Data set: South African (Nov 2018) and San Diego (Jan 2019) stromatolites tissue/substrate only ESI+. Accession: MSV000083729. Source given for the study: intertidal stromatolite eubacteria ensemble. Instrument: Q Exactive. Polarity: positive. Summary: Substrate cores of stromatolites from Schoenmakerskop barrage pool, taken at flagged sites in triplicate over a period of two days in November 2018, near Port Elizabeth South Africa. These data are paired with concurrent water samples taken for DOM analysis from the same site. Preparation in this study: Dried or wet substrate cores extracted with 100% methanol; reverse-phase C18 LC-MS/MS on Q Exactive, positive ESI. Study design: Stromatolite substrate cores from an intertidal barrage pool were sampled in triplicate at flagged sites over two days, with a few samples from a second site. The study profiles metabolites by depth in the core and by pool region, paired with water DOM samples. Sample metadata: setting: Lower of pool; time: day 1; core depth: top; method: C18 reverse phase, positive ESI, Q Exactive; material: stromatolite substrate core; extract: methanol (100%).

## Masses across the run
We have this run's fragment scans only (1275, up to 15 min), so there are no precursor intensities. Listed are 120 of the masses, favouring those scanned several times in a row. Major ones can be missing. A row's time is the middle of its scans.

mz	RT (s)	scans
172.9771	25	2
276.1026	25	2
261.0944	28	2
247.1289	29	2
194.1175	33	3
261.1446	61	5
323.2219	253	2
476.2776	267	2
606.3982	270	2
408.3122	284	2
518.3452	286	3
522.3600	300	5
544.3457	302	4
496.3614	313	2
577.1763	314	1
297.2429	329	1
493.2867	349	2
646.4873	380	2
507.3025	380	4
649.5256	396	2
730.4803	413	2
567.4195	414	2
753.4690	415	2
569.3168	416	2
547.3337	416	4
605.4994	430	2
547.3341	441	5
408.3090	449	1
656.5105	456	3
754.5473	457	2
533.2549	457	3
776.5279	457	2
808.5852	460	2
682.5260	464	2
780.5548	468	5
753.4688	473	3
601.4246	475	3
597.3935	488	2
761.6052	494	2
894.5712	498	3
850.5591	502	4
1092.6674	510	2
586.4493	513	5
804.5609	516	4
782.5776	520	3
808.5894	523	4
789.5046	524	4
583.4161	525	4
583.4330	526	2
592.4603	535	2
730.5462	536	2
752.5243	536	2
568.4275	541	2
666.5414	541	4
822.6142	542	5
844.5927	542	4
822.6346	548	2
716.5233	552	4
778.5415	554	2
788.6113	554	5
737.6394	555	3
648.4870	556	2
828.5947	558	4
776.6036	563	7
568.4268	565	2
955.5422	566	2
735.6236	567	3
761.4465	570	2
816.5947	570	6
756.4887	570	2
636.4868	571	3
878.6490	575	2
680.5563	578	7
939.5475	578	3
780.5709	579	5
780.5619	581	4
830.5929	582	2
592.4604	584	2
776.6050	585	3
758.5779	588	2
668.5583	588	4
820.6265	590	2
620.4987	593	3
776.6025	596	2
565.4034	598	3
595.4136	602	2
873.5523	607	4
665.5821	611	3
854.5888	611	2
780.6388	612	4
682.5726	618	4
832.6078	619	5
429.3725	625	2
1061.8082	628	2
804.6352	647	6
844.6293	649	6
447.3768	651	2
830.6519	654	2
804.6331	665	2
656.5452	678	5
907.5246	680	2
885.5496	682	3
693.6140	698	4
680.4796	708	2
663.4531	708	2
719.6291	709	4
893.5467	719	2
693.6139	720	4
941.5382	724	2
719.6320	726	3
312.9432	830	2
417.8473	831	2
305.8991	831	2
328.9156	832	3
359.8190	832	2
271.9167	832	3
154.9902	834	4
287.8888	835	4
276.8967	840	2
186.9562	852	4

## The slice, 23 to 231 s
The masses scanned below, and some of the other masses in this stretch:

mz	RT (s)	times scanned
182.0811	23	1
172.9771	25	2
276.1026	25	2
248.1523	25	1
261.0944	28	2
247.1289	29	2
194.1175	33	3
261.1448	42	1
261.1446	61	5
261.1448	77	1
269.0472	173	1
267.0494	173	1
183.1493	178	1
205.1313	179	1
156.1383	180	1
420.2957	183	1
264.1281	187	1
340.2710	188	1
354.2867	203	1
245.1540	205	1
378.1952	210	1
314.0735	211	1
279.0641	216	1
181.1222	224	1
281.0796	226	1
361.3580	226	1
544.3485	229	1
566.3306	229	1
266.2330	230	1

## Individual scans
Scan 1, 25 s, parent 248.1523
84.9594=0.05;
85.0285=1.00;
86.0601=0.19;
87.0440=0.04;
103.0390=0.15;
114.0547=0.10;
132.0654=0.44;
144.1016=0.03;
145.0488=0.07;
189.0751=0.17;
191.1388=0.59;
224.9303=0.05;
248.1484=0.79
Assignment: Small ions: 86.0601 C4H8NO+. No confident formula. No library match.

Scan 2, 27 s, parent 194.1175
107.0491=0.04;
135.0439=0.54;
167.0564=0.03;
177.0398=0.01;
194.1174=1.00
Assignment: Ion formula C11H16NO2+; adduct and structure open. (p = 0.99).
Peak formulas, by exact mass: 194.1174 = C11H16NO2+ (precursor) | 135.0439 = C8H7O2+ | 107.0491 = C7H7O+

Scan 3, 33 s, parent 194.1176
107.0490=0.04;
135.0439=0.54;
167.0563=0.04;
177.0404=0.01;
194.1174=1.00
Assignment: Ion formula C11H16NO2+; adduct and structure open. (p = 0.99).
Peak formulas, by exact mass: 194.1174 = C11H16NO2+ (precursor) | 135.0439 = C8H7O2+ | 107.0490 = C7H7O+

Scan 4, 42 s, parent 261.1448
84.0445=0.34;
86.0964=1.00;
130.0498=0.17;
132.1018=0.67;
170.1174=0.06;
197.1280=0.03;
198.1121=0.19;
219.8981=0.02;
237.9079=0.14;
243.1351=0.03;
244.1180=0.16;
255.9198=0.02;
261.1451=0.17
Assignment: Neutral formula C11H20N2O5 ([M+H]+); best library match gamma-Glutamylleucine, SMILES CC(C)CC(NC(=O)CCC(N)C(=O)O)C(=O)O. No standard was run, so an isomer is possible.
Peak formulas, by exact mass: 261.1451 = C11H21N2O5+ (precursor) | 244.1180 = C11H18NO5+ | 243.1351 = C11H19N2O4+ | 198.1121 = C10H16NO3+ | 170.1174 = C9H16NO2+ | 132.1018 = C6H14NO2+ | 130.0498 = C5H8NO3+ | 86.0964 = C5H12N+ | 84.0445 = C4H6NO+

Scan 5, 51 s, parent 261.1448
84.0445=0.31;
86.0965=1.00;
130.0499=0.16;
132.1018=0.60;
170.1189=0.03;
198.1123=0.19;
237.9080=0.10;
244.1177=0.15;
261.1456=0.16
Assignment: Putatively gamma-Glutamylleucine (C11H20N2O5, [M+H]+): C(CC(N)C(=O)O)C(=O)NC(CC(C)C)C(=O)O A positional isomer or stereoisomer could give the same spectrum.
Peak formulas, by exact mass: 261.1456 = C11H21N2O5+ (precursor) | 244.1177 = C11H18NO5+ | 198.1123 = C10H16NO3+ | 132.1018 = C6H14NO2+ | 130.0499 = C5H8NO3+ | 86.0965 = C5H12N+ | 84.0445 = C4H6NO+

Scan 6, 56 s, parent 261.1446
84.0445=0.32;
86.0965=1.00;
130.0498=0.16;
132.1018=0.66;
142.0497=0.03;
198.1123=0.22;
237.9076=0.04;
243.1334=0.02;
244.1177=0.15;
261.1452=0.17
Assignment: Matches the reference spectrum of gamma-Glutamylleucine. Formula C11H20N2O5, ion [M+H]+, structure CC(C)CC(NC(=O)CCC(N)C(=O)O)C(=O)O. Isomers are not excluded.
Peak formulas, by exact mass: 261.1452 = C11H21N2O5+ (precursor) | 244.1177 = C11H18NO5+ | 243.1334 = C11H19N2O4+ | 198.1123 = C10H16NO3+ | 142.0497 = C6H8NO3+ | 132.1018 = C6H14NO2+ | 130.0498 = C5H8NO3+ | 86.0965 = C5H12N+ | 84.0445 = C4H6NO+

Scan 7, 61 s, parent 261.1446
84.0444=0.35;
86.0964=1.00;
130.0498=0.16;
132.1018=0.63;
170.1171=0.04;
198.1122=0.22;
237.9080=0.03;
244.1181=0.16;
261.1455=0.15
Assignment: gamma-Glutamylleucine, C11H20N2O5, [M+H]+, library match (level 2). SMILES CC(C)CC(NC(=O)CCC(N)C(=O)O)C(=O)O No standard was run, so an isomer is possible.
Peak formulas, by exact mass: 261.1455 = C11H21N2O5+ (precursor) | 244.1181 = C11H18NO5+ | 198.1122 = C10H16NO3+ | 170.1171 = C9H16NO2+ | 132.1018 = C6H14NO2+ | 130.0498 = C5H8NO3+ | 86.0964 = C5H12N+ | 84.0444 = C4H6NO+

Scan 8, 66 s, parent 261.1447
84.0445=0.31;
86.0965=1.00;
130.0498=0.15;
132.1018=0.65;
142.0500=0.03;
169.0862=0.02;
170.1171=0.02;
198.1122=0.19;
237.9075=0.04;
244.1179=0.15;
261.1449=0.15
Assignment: Neutral formula C11H20N2O5 ([M+H]+); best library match gamma-Glutamylleucine, SMILES O=C(CCC(N)C(=O)O)NC(CC(C)C)C(=O)O. Stereochemistry is not determined.
Peak formulas, by exact mass: 261.1449 = C11H21N2O5+ (precursor) | 244.1179 = C11H18NO5+ | 198.1122 = C10H16NO3+ | 170.1171 = C9H16NO2+ | 169.0862 = C9H13O3+ | 142.0500 = C6H8NO3+ | 132.1018 = C6H14NO2+ | 130.0498 = C5H8NO3+ | 86.0965 = C5H12N+ | 84.0445 = C4H6NO+

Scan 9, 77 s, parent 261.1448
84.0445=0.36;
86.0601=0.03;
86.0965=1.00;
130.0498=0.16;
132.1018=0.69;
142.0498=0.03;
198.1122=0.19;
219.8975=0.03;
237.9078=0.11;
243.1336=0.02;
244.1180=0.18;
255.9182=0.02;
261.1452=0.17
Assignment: [M+H]+, C11H20N2O5, CC(C)CC(NC(=O)CCC(N)C(=O)O)C(=O)O, gamma-Glutamylleucine [level 2] A positional isomer or stereoisomer could give the same spectrum. Belongs to Carboxylic acids and derivatives.
Peak formulas, by exact mass: 261.1452 = C11H21N2O5+ (precursor) | 244.1180 = C11H18NO5+ | 243.1336 = C11H19N2O4+ | 198.1122 = C10H16NO3+ | 142.0498 = C6H8NO3+ | 132.1018 = C6H14NO2+ | 130.0498 = C5H8NO3+ | 86.0965 = C5H12N+ | 86.0601 = C4H8NO+ | 84.0445 = C4H6NO+

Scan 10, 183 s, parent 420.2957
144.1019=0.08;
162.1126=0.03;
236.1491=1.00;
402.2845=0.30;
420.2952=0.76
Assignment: Best formula C21H41NO7 as [M+H]+; not identified further.
Peak formulas, by exact mass: 420.2952 = C21H42NO7+ (precursor) | 402.2845 = C21H40NO6+ | 236.1491 = C10H22NO5+ | 144.1019 = C7H14NO2+

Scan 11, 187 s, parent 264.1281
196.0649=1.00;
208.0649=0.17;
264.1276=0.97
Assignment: Likely formula C12H17N5S ([M+H]+, ion C12H18N5S+). (p = 0.98). Likely class: Imidazopyrimidines.
Peak formulas, by exact mass: 264.1276 = C12H18N5S+ (precursor) | 208.0649 = C8H10N5S+ | 196.0649 = C7H10N5S+
Ranked candidates for C12H17N5S [M+H]+: CSc1nc(NCC=C(C)C)c2ncn(C)c2n1 (0.50) | CSc1nc(NCC=C(C)C)c2c(ncn2C)n1 (0.09) | CSc1nc(NCC=C(C)C)c2n[nH]c(C)c2n1 (0.03) | something else (0.38)

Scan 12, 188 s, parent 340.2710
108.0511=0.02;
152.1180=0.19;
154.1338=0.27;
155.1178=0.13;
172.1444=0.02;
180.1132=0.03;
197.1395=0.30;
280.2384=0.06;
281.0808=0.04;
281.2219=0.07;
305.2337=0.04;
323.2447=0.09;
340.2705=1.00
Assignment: Likely formula C17H33N5O2 ([M+H]+, ion C17H34N5O2+). (p = 0.75).
Peak formulas, by exact mass: 340.2705 = C17H34N5O2+ (precursor) | 323.2447 = C17H31N4O2+ | 305.2337 = C17H29N4O+ | 281.2219 = C16H29N2O2+ | 280.2384 = C16H30N3O+ | 197.1395 = C9H17N4O+ | 180.1132 = C9H14N3O+ | 172.1444 = C8H18N3O+ | 155.1178 = C8H15N2O+ | 154.1338 = C8H16N3+ | 152.1180 = C8H14N3+

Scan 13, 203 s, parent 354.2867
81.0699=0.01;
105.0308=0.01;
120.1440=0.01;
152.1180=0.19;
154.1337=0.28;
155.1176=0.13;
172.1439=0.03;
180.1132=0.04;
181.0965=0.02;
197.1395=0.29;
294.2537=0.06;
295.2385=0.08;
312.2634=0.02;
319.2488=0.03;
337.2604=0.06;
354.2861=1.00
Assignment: Ion C18H36N5O2+; neutral C18H35N5O2, RDBE 4; structure open.
Peak formulas, by exact mass: 354.2861 = C18H36N5O2+ (precursor) | 337.2604 = C18H33N4O2+ | 319.2488 = C18H31N4O+ | 312.2634 = C17H34N3O2+ | 295.2385 = C17H31N2O2+ | 294.2537 = C17H32N3O+ | 197.1395 = C9H17N4O+ | 181.0965 = C9H13N2O2+ | 180.1132 = C9H14N3O+ | 172.1439 = C8H18N3O+ | 155.1176 = C8H15N2O+ | 154.1337 = C8H16N3+ | 152.1180 = C8H14N3+ | 81.0699 = C6H9+

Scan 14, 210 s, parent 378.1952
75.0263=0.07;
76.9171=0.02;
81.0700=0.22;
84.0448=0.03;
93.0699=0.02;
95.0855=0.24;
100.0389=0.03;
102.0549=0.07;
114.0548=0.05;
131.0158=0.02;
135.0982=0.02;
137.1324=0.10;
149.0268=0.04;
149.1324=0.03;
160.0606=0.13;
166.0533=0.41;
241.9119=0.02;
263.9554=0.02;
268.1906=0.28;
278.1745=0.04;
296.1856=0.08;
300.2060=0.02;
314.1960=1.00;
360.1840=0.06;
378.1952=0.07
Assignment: Likely formula C17H31NO6S ([M+H]+, ion C17H32NO6S+). (p = 0.92). Likely class: Carboxylic acids and derivatives.
Peak formulas, by exact mass: 378.1952 = C17H32NO6S+ (precursor) | 360.1840 = C17H30NO5S+ | 314.1960 = C16H28NO5+ | 296.1856 = C16H26NO4+ | 268.1906 = C15H26NO3+ | 166.0533 = C5H12NO3S+ | 160.0606 = C6H10NO4+ | 149.0268 = C5H9O3S+ | 137.1324 = C10H17+ | 114.0548 = C5H8NO2+ | 102.0549 = C4H8NO2+ | 95.0855 = C7H11+ | 81.0700 = C6H9+ | 75.0263 = C3H7S+

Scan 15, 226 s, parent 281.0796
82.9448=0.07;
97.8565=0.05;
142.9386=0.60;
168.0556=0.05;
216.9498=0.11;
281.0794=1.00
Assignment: Best ion formula, uncertain: C12H22ClOS2+. (p = 0.52).
Peak formulas, by exact mass: 281.0794 = C12H22ClOS2+ (precursor) | 142.9386 = C2H4ClOS2+

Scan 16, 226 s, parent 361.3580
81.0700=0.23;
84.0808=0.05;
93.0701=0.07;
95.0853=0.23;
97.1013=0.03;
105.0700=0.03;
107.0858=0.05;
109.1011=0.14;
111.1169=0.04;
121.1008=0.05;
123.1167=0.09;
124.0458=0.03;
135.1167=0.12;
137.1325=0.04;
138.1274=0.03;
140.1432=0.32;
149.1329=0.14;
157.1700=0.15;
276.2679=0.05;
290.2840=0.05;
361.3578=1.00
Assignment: Likely formula C24H44N2 ([M+H]+, ion C24H45N2+). (p = 0.97).
Peak formulas, by exact mass: 361.3578 = C24H45N2+ (precursor) | 290.2840 = C20H36N+ | 276.2679 = C19H34N+ | 157.1700 = C9H21N2+ | 149.1329 = C11H17+ | 140.1432 = C9H18N+ | 138.1274 = C9H16N+ | 137.1325 = C10H17+ | 135.1167 = C10H15+ | 123.1167 = C9H15+ | 121.1008 = C9H13+ | 111.1169 = C8H15+ | 109.1011 = C8H13+ | 107.0858 = C8H11+ | 105.0700 = C8H9+ | 97.1013 = C7H13+ | 95.0853 = C7H11+ | 93.0701 = C7H9+ | 84.0808 = C5H10N+ | 81.0700 = C6H9+

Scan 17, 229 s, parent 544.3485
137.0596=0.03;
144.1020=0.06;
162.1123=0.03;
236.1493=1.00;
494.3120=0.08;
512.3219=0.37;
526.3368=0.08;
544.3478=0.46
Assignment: Formula C28H49NO9 ([M+H]+), rings plus double bonds: 5. No structure assigned.
Peak formulas, by exact mass: 544.3478 = C28H50NO9+ (precursor) | 526.3368 = C28H48NO8+ | 512.3219 = C27H46NO8+ | 494.3120 = C27H44NO7+ | 236.1493 = C10H22NO5+ | 144.1020 = C7H14NO2+

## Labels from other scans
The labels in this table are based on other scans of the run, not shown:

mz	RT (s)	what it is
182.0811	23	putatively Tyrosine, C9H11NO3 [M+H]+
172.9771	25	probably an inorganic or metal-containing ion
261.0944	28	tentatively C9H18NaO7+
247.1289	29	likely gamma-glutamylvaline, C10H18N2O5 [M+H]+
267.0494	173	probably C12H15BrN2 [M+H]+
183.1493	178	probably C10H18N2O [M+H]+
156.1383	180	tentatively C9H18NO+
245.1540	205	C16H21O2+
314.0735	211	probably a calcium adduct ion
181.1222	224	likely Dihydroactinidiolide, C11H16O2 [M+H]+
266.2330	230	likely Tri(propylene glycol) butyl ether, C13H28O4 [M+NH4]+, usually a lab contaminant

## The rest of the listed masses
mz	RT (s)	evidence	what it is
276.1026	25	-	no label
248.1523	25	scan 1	no label
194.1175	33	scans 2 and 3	C11H16NO2+
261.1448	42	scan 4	putatively gamma-Glutamylleucine or an isomer, C11H20N2O5 [M+H]+
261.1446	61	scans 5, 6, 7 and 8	putatively gamma-Glutamylleucine or an isomer, C11H20N2O5 [M+H]+
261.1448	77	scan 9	putatively gamma-Glutamylleucine or an isomer, C11H20N2O5 [M+H]+
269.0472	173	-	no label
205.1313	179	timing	probably [M+Na]+ of the molecule that gives 183.1493 (C10H18N2O)
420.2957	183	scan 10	probably C21H41NO7 [M+H]+
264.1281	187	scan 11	probably C12H17N5S [M+H]+
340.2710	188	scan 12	probably C17H33N5O2 [M+H]+
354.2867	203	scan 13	C18H36N5O2+
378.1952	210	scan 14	probably C17H31NO6S [M+H]+
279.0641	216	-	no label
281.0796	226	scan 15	tentatively C12H22ClOS2+
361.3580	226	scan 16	probably C24H44N2 [M+H]+
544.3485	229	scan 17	probably C28H49NO9 [M+H]+
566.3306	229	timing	probably [M+Na]+ of the molecule that gives 544.3485 (C28H49NO9)

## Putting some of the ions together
- At 178 s, 2 masses probably come from one molecule, C10H18N2O: 183.1493 [M+H]+ and 205.1313 [M+Na]+.
- At 229 s, 2 masses probably come from one molecule, C28H49NO9: 544.3485 [M+H]+ and 566.3306 [M+Na]+.